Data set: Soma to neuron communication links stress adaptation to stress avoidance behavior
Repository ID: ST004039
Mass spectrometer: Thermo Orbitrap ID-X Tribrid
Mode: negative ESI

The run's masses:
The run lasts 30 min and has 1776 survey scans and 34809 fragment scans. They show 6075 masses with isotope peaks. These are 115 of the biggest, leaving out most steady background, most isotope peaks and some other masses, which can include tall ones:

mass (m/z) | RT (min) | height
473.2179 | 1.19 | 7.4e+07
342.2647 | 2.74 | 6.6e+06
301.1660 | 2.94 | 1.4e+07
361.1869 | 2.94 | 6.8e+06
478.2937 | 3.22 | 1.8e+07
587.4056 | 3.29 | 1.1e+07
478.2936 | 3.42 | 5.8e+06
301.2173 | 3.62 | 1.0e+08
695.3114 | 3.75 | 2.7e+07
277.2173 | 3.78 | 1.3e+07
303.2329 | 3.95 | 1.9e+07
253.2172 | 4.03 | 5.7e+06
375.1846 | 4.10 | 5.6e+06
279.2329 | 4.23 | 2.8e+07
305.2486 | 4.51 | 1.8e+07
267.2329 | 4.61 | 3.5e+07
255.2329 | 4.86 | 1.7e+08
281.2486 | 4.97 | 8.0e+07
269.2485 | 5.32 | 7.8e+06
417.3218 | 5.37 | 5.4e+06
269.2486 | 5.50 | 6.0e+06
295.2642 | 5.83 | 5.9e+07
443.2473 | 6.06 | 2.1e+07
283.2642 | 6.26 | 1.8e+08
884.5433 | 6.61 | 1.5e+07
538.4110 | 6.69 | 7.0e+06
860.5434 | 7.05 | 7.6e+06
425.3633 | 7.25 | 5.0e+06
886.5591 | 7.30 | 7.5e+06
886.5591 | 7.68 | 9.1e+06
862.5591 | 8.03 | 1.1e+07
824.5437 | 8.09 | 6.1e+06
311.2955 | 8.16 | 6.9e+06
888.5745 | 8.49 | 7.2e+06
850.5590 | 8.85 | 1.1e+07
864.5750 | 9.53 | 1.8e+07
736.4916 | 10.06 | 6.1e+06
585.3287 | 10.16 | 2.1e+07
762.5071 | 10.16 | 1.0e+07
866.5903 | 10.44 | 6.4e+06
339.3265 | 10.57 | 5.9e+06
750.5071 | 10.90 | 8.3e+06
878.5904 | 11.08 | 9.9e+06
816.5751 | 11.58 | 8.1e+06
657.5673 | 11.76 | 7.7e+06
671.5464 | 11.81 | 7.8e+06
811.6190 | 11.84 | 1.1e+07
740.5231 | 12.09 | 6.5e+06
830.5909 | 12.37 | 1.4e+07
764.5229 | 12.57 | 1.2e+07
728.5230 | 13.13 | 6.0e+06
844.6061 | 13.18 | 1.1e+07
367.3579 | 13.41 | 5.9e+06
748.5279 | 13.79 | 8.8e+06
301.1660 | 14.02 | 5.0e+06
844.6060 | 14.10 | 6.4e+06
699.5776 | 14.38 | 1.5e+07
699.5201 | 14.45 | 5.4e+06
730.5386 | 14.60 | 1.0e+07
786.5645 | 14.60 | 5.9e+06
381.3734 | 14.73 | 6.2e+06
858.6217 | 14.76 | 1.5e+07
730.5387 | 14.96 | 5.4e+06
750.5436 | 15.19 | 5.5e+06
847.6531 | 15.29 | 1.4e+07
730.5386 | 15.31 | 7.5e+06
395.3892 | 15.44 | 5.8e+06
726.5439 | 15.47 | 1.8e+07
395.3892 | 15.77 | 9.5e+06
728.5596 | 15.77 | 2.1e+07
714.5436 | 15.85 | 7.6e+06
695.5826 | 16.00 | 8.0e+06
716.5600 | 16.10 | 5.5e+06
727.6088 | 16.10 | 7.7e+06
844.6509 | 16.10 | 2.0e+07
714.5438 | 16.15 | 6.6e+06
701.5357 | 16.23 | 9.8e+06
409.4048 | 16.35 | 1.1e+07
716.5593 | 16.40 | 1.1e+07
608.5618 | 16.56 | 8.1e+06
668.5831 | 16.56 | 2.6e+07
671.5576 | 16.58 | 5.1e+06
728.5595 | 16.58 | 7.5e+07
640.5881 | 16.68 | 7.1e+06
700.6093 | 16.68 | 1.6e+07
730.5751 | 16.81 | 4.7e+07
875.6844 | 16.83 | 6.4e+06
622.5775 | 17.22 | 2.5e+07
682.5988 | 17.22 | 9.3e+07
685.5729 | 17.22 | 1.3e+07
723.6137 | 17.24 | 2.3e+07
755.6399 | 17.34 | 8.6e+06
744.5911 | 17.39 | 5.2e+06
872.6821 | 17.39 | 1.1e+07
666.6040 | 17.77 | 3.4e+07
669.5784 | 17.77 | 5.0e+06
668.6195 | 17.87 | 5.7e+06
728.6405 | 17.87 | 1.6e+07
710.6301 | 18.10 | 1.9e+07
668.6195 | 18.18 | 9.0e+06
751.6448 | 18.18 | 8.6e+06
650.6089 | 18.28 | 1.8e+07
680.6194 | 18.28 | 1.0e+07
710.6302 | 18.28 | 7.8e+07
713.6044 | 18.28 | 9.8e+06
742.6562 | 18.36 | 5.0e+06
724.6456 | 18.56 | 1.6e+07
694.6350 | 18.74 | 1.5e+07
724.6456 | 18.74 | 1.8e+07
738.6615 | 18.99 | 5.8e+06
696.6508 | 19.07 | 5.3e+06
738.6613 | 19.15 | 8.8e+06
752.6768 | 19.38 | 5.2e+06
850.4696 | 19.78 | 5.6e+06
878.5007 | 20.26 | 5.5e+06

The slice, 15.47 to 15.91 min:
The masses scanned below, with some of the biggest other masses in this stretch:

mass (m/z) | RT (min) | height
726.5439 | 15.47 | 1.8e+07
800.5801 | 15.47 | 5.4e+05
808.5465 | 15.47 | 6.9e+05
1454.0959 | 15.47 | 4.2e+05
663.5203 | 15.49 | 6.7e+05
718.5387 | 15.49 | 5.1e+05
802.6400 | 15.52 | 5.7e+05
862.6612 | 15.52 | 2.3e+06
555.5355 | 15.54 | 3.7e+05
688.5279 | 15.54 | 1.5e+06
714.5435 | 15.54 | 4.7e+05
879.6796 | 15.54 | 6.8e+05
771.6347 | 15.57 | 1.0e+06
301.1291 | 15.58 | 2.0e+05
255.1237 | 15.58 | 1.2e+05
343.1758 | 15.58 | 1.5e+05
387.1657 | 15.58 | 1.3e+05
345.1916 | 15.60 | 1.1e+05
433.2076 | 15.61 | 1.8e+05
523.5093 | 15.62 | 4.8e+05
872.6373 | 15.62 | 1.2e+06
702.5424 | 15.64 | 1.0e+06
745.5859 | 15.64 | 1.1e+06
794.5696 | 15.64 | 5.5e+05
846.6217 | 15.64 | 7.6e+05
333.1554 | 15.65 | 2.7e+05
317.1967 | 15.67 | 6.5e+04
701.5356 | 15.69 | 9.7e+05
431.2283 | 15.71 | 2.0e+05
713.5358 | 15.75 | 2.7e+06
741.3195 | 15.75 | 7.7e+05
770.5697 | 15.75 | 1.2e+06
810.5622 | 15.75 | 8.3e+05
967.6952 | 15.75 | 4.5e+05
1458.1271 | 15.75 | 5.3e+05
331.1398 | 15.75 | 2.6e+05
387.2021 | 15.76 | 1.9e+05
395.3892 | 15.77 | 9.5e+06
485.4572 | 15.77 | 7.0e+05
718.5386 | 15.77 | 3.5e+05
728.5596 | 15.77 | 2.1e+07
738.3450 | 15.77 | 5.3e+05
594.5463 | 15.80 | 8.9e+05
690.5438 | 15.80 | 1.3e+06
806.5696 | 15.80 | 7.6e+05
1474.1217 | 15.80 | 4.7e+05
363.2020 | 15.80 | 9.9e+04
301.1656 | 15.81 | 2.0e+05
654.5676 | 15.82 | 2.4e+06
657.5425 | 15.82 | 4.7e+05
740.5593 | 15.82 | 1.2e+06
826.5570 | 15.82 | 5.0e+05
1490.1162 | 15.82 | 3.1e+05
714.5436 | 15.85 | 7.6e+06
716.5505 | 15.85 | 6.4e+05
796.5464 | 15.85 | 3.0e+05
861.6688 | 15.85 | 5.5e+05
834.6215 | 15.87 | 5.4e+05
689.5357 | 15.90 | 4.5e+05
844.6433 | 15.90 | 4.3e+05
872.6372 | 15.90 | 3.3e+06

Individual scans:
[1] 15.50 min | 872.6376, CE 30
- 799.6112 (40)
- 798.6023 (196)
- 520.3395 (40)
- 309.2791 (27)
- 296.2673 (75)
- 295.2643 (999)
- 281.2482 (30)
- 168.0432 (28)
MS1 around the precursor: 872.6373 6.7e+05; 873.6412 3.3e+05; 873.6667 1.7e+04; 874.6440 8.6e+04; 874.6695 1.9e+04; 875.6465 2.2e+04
The fragments point to phosphatidylcholine: PC 19:1_19:1, C46H88NO8P, [M+CH3COO]-. Chain lengths come from the fragments; sn-positions and double-bond positions are open.

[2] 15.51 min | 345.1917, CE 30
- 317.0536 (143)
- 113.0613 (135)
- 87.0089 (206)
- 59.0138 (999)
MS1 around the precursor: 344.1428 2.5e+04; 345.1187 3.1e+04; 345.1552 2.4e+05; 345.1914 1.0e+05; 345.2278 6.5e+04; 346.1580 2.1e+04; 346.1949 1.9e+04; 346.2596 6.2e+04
The ion is C17H29O7-.

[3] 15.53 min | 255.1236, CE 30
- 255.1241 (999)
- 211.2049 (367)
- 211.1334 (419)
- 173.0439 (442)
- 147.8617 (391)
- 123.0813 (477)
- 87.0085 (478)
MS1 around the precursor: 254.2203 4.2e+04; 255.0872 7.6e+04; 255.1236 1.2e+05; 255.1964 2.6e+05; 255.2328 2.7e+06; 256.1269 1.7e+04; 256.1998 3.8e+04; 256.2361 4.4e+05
The ion is C13H19O5-.

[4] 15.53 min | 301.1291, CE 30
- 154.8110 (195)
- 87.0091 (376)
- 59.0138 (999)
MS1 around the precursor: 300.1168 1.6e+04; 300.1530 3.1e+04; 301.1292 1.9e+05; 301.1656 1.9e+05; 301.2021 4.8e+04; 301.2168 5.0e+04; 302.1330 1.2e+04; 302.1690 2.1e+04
The ion is C14H21O7-.

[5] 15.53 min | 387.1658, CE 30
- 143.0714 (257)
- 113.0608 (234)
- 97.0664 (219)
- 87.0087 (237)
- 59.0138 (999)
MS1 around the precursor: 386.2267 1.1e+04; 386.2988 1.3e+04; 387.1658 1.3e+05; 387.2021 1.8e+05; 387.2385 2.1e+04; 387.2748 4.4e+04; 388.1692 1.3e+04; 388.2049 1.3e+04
The ion is C18H27O9-.

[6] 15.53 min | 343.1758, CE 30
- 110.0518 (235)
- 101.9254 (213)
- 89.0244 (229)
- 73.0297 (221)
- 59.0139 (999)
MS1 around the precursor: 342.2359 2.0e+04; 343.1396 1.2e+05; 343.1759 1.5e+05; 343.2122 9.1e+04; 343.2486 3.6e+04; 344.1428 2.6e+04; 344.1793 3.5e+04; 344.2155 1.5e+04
The ion is C17H27O7-.

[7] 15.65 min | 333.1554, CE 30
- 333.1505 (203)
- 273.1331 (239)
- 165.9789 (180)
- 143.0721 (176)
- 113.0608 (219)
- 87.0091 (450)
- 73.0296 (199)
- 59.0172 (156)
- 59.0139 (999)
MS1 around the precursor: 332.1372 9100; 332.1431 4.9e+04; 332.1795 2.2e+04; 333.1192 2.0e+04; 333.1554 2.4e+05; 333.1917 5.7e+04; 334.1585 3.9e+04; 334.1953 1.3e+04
The ion is C15H25O8-.

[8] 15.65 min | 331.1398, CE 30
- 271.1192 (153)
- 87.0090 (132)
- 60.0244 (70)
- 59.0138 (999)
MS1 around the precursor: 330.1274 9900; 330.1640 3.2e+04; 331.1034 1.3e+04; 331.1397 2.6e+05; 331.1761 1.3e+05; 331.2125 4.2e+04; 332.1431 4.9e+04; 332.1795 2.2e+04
The ion is C15H23O8-.

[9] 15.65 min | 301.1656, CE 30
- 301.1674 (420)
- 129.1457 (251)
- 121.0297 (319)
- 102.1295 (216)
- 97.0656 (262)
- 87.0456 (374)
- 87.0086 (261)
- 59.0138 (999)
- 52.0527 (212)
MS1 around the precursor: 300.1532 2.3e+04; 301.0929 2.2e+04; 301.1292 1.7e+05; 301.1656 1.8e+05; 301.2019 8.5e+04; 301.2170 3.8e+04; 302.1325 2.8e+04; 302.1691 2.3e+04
The ion is C15H25O6-.

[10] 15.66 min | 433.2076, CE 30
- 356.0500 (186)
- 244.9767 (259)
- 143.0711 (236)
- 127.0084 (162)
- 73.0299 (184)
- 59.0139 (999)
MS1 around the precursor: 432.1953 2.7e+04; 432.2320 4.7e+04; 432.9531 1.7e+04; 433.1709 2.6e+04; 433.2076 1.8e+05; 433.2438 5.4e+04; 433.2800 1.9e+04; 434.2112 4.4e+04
The ion is C20H33O10-. This ion alone may not settle the call.

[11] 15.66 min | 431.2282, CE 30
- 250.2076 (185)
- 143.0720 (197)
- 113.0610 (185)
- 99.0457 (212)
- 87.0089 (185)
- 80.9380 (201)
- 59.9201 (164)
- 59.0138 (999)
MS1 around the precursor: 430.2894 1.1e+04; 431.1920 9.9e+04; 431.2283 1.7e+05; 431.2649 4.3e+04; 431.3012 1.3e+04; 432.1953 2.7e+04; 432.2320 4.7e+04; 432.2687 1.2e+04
The ion is C21H35O9-.

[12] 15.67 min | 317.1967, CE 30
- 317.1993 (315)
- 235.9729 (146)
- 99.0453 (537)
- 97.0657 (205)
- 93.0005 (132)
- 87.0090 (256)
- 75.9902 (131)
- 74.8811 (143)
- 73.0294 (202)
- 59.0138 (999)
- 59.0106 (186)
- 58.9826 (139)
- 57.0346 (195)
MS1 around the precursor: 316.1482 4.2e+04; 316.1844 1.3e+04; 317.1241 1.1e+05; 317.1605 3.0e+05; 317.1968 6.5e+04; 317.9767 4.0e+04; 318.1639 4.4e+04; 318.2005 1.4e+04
The ion is C16H29O6-. This scan alone may not settle the call. The spectrum may be mixed.

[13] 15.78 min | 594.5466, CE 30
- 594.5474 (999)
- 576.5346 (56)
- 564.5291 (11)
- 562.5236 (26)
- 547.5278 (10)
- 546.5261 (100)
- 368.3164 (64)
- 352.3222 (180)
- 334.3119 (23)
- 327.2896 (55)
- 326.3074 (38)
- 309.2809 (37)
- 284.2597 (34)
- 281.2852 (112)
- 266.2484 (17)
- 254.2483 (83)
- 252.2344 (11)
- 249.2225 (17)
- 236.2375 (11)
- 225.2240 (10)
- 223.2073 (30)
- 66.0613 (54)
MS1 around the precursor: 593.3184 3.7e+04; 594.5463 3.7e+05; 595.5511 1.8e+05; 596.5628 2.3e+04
The ion is C37H72NO4-.

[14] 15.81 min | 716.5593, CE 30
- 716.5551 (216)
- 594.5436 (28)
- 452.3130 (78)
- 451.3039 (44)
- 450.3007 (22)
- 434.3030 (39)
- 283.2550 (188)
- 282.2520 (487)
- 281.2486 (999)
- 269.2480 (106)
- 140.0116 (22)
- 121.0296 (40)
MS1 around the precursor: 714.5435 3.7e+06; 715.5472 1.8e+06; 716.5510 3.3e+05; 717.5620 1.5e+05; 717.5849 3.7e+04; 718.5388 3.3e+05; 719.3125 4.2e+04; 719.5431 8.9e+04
Likely formula C40H80NO7P ([M-H]-, ion C40H79NO7P-). Class: Glycerophospholipids.

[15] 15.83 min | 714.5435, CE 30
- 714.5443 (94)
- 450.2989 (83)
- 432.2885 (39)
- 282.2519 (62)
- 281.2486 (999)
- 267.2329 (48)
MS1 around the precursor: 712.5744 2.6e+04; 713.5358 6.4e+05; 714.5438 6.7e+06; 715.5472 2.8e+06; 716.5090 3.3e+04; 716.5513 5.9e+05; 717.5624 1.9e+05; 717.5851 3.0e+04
The ion is C40H77NO7P-. Class: Glycerophospholipids.

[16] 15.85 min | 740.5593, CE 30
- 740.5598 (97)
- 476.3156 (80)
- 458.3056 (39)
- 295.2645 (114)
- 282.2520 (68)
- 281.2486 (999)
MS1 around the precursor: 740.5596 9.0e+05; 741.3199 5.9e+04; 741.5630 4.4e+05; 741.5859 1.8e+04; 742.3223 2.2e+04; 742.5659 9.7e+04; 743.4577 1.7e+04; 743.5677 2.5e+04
Tentative composition C42H79NO7P-.

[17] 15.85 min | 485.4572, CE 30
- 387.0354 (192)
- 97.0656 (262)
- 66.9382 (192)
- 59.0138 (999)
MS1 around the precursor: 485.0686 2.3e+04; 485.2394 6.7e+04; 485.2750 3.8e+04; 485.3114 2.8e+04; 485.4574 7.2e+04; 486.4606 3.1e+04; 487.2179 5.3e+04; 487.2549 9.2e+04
Tentative composition C30H61O4-. This scan alone may not settle the call. The spectrum may be mixed.

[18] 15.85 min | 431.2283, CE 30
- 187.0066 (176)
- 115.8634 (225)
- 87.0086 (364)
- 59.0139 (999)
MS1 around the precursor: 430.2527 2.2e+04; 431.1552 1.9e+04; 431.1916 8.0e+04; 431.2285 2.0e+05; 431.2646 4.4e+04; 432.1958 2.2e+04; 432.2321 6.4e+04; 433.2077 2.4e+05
The ion is C21H35O9-. This scan alone may not settle the call.

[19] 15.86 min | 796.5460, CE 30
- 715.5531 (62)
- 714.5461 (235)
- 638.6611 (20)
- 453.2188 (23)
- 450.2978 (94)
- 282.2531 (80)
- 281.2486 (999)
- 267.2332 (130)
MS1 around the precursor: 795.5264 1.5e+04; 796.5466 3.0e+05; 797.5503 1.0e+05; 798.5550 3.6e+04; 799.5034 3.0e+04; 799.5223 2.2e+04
A weak lead: PE O-36:2, C41H80NO7P, [M-H+HCOONa]-. This ion alone may not settle the call.

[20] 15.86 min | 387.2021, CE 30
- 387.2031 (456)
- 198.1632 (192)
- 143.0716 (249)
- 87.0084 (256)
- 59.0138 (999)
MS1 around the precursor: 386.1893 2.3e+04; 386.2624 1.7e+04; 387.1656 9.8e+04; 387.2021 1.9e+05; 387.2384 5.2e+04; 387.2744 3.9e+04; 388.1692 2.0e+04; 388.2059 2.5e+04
Tentative composition C19H31O8-. The spectrum may be mixed.

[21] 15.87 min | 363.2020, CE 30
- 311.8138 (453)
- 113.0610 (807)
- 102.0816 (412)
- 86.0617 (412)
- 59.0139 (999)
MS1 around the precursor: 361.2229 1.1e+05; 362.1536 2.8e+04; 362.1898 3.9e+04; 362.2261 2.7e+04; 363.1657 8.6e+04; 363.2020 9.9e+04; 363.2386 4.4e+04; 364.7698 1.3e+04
Tentative composition C17H31O8-. The spectrum may be mixed.

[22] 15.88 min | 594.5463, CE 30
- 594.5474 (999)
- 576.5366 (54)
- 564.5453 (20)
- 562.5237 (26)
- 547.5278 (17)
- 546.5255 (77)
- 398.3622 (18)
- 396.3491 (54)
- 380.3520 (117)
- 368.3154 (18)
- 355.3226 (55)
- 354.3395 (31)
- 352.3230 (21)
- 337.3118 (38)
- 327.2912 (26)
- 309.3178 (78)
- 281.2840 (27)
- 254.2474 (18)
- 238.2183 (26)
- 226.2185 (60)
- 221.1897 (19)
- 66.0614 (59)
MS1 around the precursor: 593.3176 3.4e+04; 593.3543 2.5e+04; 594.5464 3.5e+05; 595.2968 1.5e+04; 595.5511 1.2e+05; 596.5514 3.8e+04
The ion is C37H72NO4-.

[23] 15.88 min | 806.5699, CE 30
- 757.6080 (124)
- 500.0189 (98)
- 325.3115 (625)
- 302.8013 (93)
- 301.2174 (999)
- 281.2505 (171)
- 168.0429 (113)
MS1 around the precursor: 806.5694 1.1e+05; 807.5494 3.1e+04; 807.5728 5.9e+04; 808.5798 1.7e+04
Tentative composition C46H81NO8P-.

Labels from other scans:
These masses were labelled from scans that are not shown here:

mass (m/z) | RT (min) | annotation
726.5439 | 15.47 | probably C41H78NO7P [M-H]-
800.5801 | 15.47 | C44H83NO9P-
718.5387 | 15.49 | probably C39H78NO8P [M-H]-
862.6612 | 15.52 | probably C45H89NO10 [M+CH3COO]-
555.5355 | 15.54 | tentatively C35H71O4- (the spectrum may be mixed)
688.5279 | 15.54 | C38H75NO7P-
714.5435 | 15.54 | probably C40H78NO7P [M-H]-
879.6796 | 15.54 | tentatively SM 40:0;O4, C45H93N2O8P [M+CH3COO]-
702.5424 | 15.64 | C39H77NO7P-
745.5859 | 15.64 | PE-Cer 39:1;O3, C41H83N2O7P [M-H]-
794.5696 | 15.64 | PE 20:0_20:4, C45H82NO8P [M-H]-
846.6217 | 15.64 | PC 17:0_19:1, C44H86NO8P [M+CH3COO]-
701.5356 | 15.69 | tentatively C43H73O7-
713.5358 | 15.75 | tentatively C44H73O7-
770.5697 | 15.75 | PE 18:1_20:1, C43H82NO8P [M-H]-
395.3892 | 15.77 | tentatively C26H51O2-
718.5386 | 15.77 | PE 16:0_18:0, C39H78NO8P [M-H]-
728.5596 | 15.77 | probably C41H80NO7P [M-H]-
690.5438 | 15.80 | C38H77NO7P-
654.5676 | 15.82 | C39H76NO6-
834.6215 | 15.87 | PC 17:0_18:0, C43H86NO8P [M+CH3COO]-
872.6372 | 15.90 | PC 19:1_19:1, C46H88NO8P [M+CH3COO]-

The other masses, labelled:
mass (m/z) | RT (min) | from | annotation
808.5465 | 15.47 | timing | probably [M-H+CH3COONa]- of the molecule that gives 726.5439 (C41H78NO7P)
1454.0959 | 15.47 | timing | probably [2M-H]- of the molecule that gives 726.5439 (C41H78NO7P)
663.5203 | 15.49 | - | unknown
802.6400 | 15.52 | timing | probably [M-H]- of the molecule that gives 862.6612 (C45H89NO10)
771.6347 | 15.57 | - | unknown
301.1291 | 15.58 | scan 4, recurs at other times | C14H21O7- (perhaps background, or a peak's tail)
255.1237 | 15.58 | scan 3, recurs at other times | C13H19O5- (perhaps background, or a peak's tail)
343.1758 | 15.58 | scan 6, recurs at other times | C17H27O7- (perhaps background, or a peak's tail)
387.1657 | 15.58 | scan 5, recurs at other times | C18H27O9- (perhaps background, or a peak's tail)
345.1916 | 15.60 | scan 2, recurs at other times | C17H29O7- (perhaps background, or a peak's tail)
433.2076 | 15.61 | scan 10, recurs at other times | probably C20H33O10- (perhaps background, or a peak's tail)
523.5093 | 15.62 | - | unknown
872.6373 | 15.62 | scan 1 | PC 19:1_19:1, C46H88NO8P [M+CH3COO]-
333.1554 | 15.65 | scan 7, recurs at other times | C15H25O8- (perhaps background, or a peak's tail)
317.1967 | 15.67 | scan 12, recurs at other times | probably C16H29O6- (the spectrum may be mixed) (perhaps background, or a peak's tail)
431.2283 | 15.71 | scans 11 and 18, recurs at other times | C21H35O9- (perhaps background, or a peak's tail)
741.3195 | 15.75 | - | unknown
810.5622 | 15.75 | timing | probably [M-H+CH3COONa]- of the molecule that gives 728.5596 (C41H80NO7P)
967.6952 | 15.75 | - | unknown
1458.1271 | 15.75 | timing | probably [2M-H]- of the molecule that gives 728.5596 (C41H80NO7P)
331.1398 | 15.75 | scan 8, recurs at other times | C15H23O8- (perhaps background, or a peak's tail)
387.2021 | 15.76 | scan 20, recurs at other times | tentatively C19H31O8- (the spectrum may be mixed) (perhaps background, or a peak's tail)
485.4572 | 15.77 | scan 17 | tentatively C30H61O4- (the spectrum may be mixed)
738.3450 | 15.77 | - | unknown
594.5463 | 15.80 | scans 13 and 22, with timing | probably [M-H]- of the molecule that gives 654.5676 (C37H73NO4)
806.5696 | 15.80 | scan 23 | tentatively C46H81NO8P-
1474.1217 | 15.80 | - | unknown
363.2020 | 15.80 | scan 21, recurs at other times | tentatively C17H31O8- (the spectrum may be mixed) (perhaps background, or a peak's tail)
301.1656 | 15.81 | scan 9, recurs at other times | C15H25O6- (perhaps background, or a peak's tail)
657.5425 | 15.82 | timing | probably [M+NO3]- of the molecule that gives 654.5676 (C37H73NO4)
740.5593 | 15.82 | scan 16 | tentatively C42H79NO7P-
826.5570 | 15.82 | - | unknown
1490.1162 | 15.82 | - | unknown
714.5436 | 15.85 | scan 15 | C40H77NO7P-
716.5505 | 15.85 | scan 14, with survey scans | probably an isotope peak of 714.5436, and not the ion that its scan alone suggests
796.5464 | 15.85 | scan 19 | tentatively PE O-36:2, C41H80NO7P [M-H+HCOONa]-
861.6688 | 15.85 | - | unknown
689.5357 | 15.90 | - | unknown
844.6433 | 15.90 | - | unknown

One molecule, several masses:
- At 15.47 min, 3 masses probably come from one molecule, C41H78NO7P: 726.5439 [M-H]-, 808.5465 [M-H+CH3COONa]- and 1454.0959 [2M-H]-.
- At 15.52 min, 2 masses probably come from one molecule, C45H89NO10: 862.6612 [M+CH3COO]- and 802.6400 [M-H]-.
- At 15.77 min, 3 masses probably come from one molecule, C41H80NO7P: 728.5596 [M-H]-, 810.5622 [M-H+CH3COONa]- and 1458.1271 [2M-H]-.
- At 15.82 min, 3 masses probably come from one molecule, C37H73NO4: 654.5676 [M+CH3COO]-, 594.5463 [M-H]- and 657.5425 [M+NO3]-.